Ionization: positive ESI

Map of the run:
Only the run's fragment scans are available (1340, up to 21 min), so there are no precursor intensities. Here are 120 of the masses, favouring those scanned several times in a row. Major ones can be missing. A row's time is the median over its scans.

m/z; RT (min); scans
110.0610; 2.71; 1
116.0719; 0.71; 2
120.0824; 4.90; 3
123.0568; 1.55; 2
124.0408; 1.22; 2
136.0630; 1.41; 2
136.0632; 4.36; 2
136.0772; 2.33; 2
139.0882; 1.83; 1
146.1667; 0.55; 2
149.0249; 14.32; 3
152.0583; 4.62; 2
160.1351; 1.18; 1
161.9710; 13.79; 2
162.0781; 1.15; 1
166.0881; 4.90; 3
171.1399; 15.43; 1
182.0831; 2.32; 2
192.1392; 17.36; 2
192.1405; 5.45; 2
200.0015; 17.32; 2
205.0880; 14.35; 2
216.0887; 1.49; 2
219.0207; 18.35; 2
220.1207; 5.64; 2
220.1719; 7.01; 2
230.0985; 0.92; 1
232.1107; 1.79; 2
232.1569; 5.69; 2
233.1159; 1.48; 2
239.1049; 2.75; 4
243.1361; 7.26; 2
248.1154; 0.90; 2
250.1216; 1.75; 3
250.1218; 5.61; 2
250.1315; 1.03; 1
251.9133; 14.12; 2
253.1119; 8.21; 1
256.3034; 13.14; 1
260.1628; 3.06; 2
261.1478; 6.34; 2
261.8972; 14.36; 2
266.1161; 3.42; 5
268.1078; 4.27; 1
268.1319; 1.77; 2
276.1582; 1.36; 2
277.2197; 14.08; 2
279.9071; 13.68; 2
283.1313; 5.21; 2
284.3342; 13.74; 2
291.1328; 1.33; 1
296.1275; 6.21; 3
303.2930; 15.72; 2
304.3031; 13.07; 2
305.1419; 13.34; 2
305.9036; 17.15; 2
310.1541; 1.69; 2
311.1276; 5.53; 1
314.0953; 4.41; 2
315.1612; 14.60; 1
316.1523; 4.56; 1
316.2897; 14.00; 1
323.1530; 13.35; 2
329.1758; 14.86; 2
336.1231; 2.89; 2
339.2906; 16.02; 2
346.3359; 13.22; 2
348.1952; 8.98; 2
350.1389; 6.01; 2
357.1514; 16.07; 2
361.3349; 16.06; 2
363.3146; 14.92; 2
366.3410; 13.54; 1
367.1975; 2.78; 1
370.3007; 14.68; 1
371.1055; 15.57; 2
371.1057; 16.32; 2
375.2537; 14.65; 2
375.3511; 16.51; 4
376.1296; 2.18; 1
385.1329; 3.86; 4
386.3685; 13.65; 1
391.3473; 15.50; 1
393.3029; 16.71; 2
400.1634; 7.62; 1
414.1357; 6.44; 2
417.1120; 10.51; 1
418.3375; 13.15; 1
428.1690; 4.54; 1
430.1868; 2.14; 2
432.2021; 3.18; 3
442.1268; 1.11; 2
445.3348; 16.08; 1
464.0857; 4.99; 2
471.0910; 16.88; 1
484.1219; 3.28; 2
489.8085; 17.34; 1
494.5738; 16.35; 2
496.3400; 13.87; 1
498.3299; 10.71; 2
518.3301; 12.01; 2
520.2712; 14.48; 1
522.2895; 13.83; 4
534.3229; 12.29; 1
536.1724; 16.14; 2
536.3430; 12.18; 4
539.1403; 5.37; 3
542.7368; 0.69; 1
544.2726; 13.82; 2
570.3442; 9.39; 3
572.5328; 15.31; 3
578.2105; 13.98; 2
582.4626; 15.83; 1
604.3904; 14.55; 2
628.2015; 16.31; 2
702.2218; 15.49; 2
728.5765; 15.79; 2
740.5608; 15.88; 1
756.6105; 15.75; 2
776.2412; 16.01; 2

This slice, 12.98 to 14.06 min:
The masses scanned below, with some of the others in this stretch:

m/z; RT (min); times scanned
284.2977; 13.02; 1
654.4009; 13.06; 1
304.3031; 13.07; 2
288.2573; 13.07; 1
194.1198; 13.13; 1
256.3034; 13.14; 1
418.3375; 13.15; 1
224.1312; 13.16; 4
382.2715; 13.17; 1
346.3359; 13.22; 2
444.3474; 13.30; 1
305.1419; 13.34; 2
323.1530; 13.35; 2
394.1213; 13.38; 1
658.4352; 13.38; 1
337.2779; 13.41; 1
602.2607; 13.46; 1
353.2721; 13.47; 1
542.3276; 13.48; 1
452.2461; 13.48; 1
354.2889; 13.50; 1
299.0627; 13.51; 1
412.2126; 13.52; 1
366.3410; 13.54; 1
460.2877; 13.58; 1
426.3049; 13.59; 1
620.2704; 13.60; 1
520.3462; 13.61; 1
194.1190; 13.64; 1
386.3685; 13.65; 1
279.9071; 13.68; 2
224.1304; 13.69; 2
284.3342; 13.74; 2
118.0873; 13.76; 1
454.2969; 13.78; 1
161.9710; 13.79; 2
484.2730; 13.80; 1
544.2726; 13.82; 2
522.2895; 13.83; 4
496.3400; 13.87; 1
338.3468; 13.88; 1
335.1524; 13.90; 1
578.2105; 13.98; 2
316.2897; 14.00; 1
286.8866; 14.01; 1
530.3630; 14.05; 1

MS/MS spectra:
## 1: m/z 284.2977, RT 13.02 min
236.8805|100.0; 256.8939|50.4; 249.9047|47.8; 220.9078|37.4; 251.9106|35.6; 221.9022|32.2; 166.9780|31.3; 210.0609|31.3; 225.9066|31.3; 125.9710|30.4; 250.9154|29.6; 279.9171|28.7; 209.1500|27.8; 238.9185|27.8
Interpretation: Ion formula probably C18H38NO+. Some main peaks are unassigned, so the spectrum may be mixed.

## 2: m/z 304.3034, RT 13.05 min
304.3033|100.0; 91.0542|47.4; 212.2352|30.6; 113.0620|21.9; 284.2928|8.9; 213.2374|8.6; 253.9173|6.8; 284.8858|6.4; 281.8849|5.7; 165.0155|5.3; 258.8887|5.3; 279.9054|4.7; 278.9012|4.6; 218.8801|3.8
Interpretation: Ion formula C21H38N+; adduct and structure open. Confidence 0.94. Class: Benzene and substituted derivatives.
Peaks:
- 91.0542 C7H7+
- 212.2352 C14H30N+
- 304.3033 C21H38N+ precursor

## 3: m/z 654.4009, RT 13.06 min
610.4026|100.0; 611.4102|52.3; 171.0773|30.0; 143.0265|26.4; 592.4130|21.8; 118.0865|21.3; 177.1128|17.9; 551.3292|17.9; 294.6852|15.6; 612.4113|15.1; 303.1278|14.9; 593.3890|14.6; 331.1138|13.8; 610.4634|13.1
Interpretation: Precursor loses CO2 to 610.4026. Small ions: 118.0865 C5H12NO2+.

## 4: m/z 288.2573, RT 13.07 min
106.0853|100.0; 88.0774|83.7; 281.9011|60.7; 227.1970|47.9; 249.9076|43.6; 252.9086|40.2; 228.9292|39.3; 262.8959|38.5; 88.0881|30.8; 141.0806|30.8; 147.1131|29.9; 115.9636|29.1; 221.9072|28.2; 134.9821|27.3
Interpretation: [M+H]+ of C16H33NO3; a weak lead is Lauryl diethanolamide, CCCCCCCCCCCC(=O)N(CCO)CCO or something close to it. Some main peaks are unassigned, so the spectrum may be mixed.

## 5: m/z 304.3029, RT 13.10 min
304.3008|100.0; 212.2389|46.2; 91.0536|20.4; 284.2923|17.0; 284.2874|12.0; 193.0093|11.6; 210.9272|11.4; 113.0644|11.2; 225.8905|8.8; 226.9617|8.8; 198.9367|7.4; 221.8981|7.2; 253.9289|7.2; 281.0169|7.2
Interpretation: Ion formula probably C21H38N+.

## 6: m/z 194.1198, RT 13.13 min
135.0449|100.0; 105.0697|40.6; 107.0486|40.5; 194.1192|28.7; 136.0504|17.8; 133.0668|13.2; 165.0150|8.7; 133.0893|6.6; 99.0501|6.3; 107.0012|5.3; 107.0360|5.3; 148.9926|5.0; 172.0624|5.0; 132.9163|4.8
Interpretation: Ion formula C11H16NO2+; adduct and structure open. Confidence 0.99.
Peaks:
- 105.0697 C8H9+
- 107.0486 C7H7O+
- 133.0668 C9H9O+
- 135.0449 C8H7O2+
- 194.1192 C11H16NO2+ precursor

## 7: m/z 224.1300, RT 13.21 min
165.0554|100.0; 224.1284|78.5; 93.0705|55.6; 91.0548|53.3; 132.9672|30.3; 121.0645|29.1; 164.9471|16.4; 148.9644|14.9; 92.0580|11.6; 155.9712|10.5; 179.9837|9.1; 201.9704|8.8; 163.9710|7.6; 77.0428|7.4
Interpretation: Ion formula probably C12H18NO3+. Confidence 0.84.
Peaks:
- 91.0548 C7H7+
- 93.0705 C7H9+
- 121.0645 C8H9O+
- 165.0554 C9H9O3+
- 224.1284 C12H18NO3+ precursor

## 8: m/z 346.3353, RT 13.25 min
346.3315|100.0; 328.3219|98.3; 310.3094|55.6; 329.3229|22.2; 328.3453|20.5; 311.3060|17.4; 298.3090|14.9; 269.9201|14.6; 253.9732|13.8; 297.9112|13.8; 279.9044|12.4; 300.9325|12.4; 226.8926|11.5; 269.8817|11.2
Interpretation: Ion formula probably C20H44NO3+.

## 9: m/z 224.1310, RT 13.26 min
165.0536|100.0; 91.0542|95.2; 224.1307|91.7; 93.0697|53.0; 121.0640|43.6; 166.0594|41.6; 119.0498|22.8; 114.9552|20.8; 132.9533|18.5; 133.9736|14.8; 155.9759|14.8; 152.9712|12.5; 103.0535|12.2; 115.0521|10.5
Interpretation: Ion formula probably C12H18NO3+. Confidence 0.87.
Peaks:
- 91.0542 C7H7+
- 93.0697 C7H9+
- 103.0535 C8H7+
- 119.0498 C8H7O+
- 121.0640 C8H9O+
- 165.0536 C9H9O3+
- 224.1307 C12H18NO3+ precursor

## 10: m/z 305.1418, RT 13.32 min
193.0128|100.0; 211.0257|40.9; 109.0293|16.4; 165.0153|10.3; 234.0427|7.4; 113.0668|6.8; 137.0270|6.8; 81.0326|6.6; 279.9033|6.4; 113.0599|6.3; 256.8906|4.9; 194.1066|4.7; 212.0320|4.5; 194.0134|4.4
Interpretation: Ion formula probably C17H21O5+. This scan alone may not settle the call. Confidence 0.74.
Peaks:
- 81.0326 C5H5O+
- 109.0293 C6H5O2+
- 113.0599 C6H9O2+
- 193.0128 C9H5O5+

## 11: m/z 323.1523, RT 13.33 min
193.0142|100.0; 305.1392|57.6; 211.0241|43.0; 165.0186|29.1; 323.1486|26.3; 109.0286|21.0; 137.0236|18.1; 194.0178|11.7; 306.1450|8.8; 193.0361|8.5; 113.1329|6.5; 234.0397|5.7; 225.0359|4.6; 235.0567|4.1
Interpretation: Ion formula probably C17H23O6+. Another ion of the same compound would help confirm this. Confidence 0.72.
Peaks:
- 109.0286 C6H5O2+
- 113.1329 C8H17+
- 137.0236 C7H5O3+
- 165.0186 C8H5O4+
- 193.0142 C9H5O5+
- 211.0241 C9H7O6+
- 305.1392 C17H21O5+
- 323.1486 C17H23O6+ precursor

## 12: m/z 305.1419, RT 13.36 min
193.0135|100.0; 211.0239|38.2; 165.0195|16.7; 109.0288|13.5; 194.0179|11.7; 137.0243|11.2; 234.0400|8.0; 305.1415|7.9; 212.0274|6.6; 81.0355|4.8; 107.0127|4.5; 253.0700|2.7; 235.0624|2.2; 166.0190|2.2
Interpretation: Ion formula probably C17H21O5+. Confidence 0.75.
Peaks:
- 81.0355 C5H5O+
- 109.0288 C6H5O2+
- 137.0243 C7H5O3+
- 165.0195 C8H5O4+
- 193.0135 C9H5O5+
- 305.1415 C17H21O5+ precursor

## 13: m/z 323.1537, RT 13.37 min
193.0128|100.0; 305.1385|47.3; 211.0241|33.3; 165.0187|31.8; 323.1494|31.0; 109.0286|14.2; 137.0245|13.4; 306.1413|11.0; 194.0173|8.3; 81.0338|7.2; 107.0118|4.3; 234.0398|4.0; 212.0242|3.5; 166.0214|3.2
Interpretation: C17H23O6+; most likely C17H22O6 as [M+H]+. No structure assigned. Confidence 0.78.
Peaks:
- 81.0338 C5H5O+
- 109.0286 C6H5O2+
- 137.0245 C7H5O3+
- 165.0187 C8H5O4+
- 193.0128 C9H5O5+
- 211.0241 C9H7O6+
- 305.1385 C17H21O5+
- 323.1494 C17H23O6+ precursor

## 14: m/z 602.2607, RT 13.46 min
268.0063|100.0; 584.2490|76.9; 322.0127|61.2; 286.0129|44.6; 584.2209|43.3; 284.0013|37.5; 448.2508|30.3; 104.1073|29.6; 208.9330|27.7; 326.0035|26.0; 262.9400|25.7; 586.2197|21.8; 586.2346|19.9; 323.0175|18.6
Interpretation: Precursor loses H2O to 584.2490. Small ions: 104.1073 C5H14NO+. Often a marker: 104.1073 (choline); isomers are possible. Ranked ion formulas (unconfirmed): C22H46NNaO14P+, score 0.39.

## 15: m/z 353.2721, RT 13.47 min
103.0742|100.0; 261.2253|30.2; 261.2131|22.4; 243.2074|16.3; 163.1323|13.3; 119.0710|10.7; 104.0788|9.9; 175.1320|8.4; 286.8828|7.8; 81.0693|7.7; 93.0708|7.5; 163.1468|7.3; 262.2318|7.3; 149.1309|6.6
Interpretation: Small ions: 163.1323 C8H19O3+, 93.0708 C7H9+.

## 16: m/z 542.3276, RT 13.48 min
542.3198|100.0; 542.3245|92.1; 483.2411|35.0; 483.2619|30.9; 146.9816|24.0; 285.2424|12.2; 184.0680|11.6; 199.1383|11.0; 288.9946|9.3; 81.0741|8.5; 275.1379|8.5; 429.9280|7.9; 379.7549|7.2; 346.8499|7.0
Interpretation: Ion formula probably C26H50NNaO7P+. Another ion of the same compound would help confirm this.

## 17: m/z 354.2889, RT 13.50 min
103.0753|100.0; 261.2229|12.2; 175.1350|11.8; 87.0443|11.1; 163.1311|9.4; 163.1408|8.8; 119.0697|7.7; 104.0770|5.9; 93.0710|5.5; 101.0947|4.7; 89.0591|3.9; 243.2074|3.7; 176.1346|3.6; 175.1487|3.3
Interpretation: Ion formula probably C17H40NO6+. This scan alone may not settle the call. Confidence 0.66.
Structure candidates for C17H36O6 [M+NH4]+, most likely first:
- CCCCOCCOCCOCOCCOCCOCCCC: 28%
- other: 72%
Peaks:
- 87.0443 C4H7O2+
- 93.0710 C7H9+
- 101.0947 C6H13O+
- 103.0753 C5H11O2+
- 119.0697 C5H11O3+
- 163.1311 C8H19O3+

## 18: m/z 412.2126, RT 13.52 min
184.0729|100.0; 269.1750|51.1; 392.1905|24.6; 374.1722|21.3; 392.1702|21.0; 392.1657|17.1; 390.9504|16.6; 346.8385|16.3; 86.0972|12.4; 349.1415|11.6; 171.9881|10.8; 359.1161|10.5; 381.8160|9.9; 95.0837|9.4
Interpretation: Small ions: 86.0972 C5H12N+.

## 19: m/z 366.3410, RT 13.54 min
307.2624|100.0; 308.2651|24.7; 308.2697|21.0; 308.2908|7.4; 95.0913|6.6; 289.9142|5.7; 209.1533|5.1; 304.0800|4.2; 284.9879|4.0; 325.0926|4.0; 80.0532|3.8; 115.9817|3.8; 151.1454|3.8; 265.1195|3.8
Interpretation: Precursor loses C3H9N to 307.2624. Ranked ion formulas (unconfirmed): C23H44NO2+, score 0.19.

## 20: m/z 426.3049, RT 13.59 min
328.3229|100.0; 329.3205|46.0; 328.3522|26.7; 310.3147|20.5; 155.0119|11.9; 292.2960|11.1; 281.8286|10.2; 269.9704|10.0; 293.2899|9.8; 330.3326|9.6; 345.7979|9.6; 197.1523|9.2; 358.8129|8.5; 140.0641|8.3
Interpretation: Precursor loses H3PO4 to 328.3229.

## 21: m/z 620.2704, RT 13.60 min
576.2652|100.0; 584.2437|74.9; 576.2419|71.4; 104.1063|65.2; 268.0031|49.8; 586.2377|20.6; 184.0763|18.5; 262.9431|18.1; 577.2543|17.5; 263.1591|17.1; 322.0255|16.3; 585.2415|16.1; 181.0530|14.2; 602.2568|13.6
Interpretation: Precursor loses H2O to 602.2568, 2 H2O to 584.2437. Small ions: 104.1063 C5H14NO+. Often a marker: 104.1063 (choline); isomers are possible.

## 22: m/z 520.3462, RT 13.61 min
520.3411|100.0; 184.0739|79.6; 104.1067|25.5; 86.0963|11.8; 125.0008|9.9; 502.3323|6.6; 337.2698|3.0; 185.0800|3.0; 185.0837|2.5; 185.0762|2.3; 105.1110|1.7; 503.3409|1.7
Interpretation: Level 3: LPC 18:2 | C26H50NO7P | [M+H]+.
Peaks:
- 86.0963 C5H12N+
- 104.1067 C5H14NO+
- 125.0008 C2H6O4P+
- 502.3323 C26H49NO6P+
- 520.3411 C26H51NO7P+ precursor

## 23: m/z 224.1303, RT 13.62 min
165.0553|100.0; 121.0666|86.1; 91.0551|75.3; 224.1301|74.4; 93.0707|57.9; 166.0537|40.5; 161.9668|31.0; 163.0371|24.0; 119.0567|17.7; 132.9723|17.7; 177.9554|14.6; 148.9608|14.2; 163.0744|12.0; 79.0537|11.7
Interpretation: Ion formula probably C12H18NO3+. Confidence 0.84.
Peaks:
- 79.0537 C6H7+
- 91.0551 C7H7+
- 93.0707 C7H9+
- 121.0666 C8H9O+
- 163.0744 C10H11O2+
- 165.0553 C9H9O3+
- 224.1301 C12H18NO3+ precursor

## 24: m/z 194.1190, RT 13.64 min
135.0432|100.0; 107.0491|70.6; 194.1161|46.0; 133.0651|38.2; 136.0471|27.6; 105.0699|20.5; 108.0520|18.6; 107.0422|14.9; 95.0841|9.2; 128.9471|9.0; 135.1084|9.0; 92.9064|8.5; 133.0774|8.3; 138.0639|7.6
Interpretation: Ion formula C11H16NO2+; adduct and structure open. Confidence 0.99.
Peaks:
- 95.0841 C7H11+
- 105.0699 C8H9+
- 107.0491 C7H7O+
- 133.0651 C9H9O+
- 135.0432 C8H7O2+
- 194.1161 C11H16NO2+ precursor

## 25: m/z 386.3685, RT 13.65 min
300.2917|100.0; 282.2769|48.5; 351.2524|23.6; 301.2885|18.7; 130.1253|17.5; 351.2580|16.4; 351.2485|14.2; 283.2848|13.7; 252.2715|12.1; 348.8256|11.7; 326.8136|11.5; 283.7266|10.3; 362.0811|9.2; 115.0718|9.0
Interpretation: Ranked ion formulas (unconfirmed): C23H48NO3+, score 0.31.

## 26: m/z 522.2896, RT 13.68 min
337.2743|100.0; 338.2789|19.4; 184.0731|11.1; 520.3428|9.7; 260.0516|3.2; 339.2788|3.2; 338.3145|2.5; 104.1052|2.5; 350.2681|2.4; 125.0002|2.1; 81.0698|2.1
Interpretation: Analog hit: LPE 18:2 | [M+H]+ | delta +43.9898 | +CO2. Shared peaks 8, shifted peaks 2. Formula C24H44NO9P, [M+H]+. Treat the relationship as a lead only.
Peaks:
- 104.1052 C5H14NO+
- 125.0002 C2H6O4P+
- 184.0731 C5H15NO4P+
- 337.2743 C21H37O3+

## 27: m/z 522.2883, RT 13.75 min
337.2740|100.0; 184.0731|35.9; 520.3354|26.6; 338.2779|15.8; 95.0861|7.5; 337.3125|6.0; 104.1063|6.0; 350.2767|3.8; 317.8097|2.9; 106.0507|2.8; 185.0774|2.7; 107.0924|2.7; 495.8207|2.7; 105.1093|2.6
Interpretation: Tentatively the lipid LPS 18:2 (C24H44NO9P, [M+H]+). This scan alone may not settle the call. Confidence 0.65.
Peaks:
- 95.0861 C7H11+
- 104.1063 C5H14NO+
- 184.0731 C5H15NO4P+
- 337.2740 C21H37O3+
- 337.3125 C22H41O2+

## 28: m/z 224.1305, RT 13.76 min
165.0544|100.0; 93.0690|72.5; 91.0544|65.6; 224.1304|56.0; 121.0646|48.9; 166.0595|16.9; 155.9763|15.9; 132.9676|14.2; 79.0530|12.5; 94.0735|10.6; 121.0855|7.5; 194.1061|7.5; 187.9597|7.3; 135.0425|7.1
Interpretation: Ion formula C12H18NO3+; adduct and structure open. Confidence 1.00.
Peaks:
- 79.0530 C6H7+
- 91.0544 C7H7+
- 93.0690 C7H9+
- 121.0646 C8H9O+
- 121.0855 C5H13O3+
- 135.0425 C8H7O2+
- 165.0544 C9H9O3+
- 224.1304 C12H18NO3+ precursor

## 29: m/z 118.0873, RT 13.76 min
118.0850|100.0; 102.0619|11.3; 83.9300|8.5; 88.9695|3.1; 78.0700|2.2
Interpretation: Ion formula C5H12NO2+; adduct and structure open.

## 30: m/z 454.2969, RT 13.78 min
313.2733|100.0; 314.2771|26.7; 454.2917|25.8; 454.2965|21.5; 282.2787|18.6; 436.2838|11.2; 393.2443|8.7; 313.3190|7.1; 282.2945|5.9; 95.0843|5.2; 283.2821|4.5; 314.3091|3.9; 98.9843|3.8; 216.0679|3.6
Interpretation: Lipid: LPE 16:0 (C21H44NO7P, [M+H]+).
Peaks:
- 95.0843 C7H11+
- 282.2787 C18H36NO+
- 313.2733 C19H37O3+
- 393.2443 C19H38O6P+
- 436.2838 C21H43NO6P+
- 454.2917 C21H45NO7P+ precursor
- 454.2965 C21H45NO7P+ precursor

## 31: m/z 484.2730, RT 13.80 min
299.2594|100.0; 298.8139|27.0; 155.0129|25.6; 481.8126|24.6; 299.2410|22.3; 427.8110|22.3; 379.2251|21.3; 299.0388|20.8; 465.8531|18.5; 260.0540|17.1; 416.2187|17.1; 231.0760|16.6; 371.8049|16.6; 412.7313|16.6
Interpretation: Ranked ion formulas (unconfirmed): C21H43NO9P+, score 0.10.

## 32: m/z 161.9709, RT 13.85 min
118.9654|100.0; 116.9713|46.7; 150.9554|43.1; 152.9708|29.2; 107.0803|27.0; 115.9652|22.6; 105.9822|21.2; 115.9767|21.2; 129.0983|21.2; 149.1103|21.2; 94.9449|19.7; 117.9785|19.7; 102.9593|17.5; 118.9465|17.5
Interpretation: Precursor loses CH2O2 to 115.9652.

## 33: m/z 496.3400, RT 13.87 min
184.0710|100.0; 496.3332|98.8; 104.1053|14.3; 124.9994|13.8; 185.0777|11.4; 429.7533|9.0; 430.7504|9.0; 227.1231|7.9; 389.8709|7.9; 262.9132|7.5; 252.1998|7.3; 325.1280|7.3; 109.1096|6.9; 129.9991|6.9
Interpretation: Small ions: 104.1053 C5H14NO+. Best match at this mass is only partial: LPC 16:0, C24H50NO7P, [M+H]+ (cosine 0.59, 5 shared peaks).

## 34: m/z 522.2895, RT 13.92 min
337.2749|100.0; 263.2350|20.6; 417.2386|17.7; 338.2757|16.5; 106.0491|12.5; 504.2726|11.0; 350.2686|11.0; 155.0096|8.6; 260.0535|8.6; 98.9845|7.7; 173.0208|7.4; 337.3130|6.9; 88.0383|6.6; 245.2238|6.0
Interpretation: Tentatively the lipid LPS 18:2 (C24H44NO9P, [M+H]+). Confidence 0.70.
Peaks:
- 88.0383 C3H6NO2+
- 98.9845 H4O4P+
- 106.0491 C3H8NO3+
- 155.0096 C3H8O5P+
- 173.0208 C3H10O6P+
- 245.2238 C18H29+
- 263.2350 C18H31O+
- 337.2749 C21H37O3+
- 337.3130 C22H41O2+
- 350.2686 C21H36NO3+
- 417.2386 C21H38O6P+
- 504.2726 C24H43NO8P+

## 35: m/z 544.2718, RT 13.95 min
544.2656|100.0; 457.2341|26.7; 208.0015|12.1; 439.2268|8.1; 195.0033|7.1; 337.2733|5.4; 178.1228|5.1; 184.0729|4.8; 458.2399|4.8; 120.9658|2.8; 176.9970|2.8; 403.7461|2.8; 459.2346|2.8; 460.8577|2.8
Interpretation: This mass peaks at the same time as that of scan 27, and the two masses fit one molecule, C24H44NO9P, as [M+H]+ there and [M+Na]+ here. Tentatively the lipid LPS 18:2 (C24H44NO9P, [M+Na]+). Another ion of the same compound would help confirm this. Confidence 0.64.
Peaks:
- 178.1228 C11H16NO+
- 544.2656 C24H44NNaO9P+ precursor

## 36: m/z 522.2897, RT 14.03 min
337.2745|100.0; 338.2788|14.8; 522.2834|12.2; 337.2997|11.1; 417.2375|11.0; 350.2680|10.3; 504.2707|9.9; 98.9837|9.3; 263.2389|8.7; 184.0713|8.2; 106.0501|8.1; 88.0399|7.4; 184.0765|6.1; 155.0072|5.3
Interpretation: Likely the lipid LPS 18:2 (C24H44NO9P, [M+H]+). Confidence 0.75.
Peaks:
- 88.0399 C3H6NO2+
- 98.9837 H4O4P+
- 106.0501 C3H8NO3+
- 184.0713 C5H15NO4P+
- 184.0765 C12H10NO+
- 263.2389 C18H31O+
- 337.2745 C21H37O3+
- 350.2680 C21H36NO3+
- 417.2375 C21H38O6P+
- 504.2707 C24H43NO8P+
- 522.2834 C24H45NO9P+ precursor

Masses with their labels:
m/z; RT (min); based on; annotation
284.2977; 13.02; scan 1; tentatively C18H38NO+ (the spectrum may be mixed)
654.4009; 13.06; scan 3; not assigned
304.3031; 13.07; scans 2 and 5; C21H38N+
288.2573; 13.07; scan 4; tentatively Lauryl diethanolamide or an isomer, C16H33NO3 [M+H]+ (the spectrum may be mixed), usually a lab contaminant
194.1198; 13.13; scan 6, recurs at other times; C11H16NO2+ (perhaps background, or a peak's tail)
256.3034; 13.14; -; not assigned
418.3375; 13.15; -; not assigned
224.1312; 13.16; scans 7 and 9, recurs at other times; tentatively C12H18NO3+ (perhaps background, or a peak's tail)
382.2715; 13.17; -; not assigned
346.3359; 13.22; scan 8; tentatively C20H44NO3+
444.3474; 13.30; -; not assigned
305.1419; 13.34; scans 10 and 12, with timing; probably [M+H-H2O]+ of the molecule that gives 323.1530 (C17H22O6)
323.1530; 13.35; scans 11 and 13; probably C17H22O6 [M+H]+
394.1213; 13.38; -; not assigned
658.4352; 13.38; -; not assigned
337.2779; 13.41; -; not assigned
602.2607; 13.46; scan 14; not assigned
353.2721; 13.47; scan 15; not assigned
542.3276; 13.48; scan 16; tentatively C26H50NNaO7P+
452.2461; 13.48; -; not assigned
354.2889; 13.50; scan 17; tentatively C17H40NO6+
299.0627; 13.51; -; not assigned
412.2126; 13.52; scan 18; not assigned
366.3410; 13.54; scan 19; not assigned
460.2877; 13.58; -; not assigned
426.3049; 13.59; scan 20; not assigned
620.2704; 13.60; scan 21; not assigned
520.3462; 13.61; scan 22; LPC 18:2, C26H50NO7P [M+H]+
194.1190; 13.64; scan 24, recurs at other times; C11H16NO2+ (perhaps background, or a peak's tail)
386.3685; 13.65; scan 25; not assigned
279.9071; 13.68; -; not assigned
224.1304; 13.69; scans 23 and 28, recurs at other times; tentatively C12H18NO3+ (perhaps background, or a peak's tail)
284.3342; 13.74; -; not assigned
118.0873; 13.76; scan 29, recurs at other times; probably C5H12NO2+ (perhaps background, or a peak's tail)
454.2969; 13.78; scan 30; LPE 16:0, C21H44NO7P [M+H]+
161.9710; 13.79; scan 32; not assigned
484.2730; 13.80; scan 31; not assigned
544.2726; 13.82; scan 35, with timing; probably [M+Na]+ of the molecule that gives 522.2895 (likely LPS 18:2)
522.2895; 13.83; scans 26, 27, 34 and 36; likely LPS 18:2, C24H44NO9P [M+H]+
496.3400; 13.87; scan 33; not assigned
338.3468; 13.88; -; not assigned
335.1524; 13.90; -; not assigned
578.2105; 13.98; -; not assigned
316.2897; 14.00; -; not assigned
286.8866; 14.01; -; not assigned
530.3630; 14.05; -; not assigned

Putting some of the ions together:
- At 13.35 min, 2 masses probably come from one molecule, C17H22O6: 323.1530 [M+H]+ and 305.1419 [M+H-H2O]+.
- At 13.83 min, 2 masses probably come from one molecule, likely LPS 18:2 (C24H44NO9P): 522.2895 [M+H]+ and 544.2726 [M+Na]+.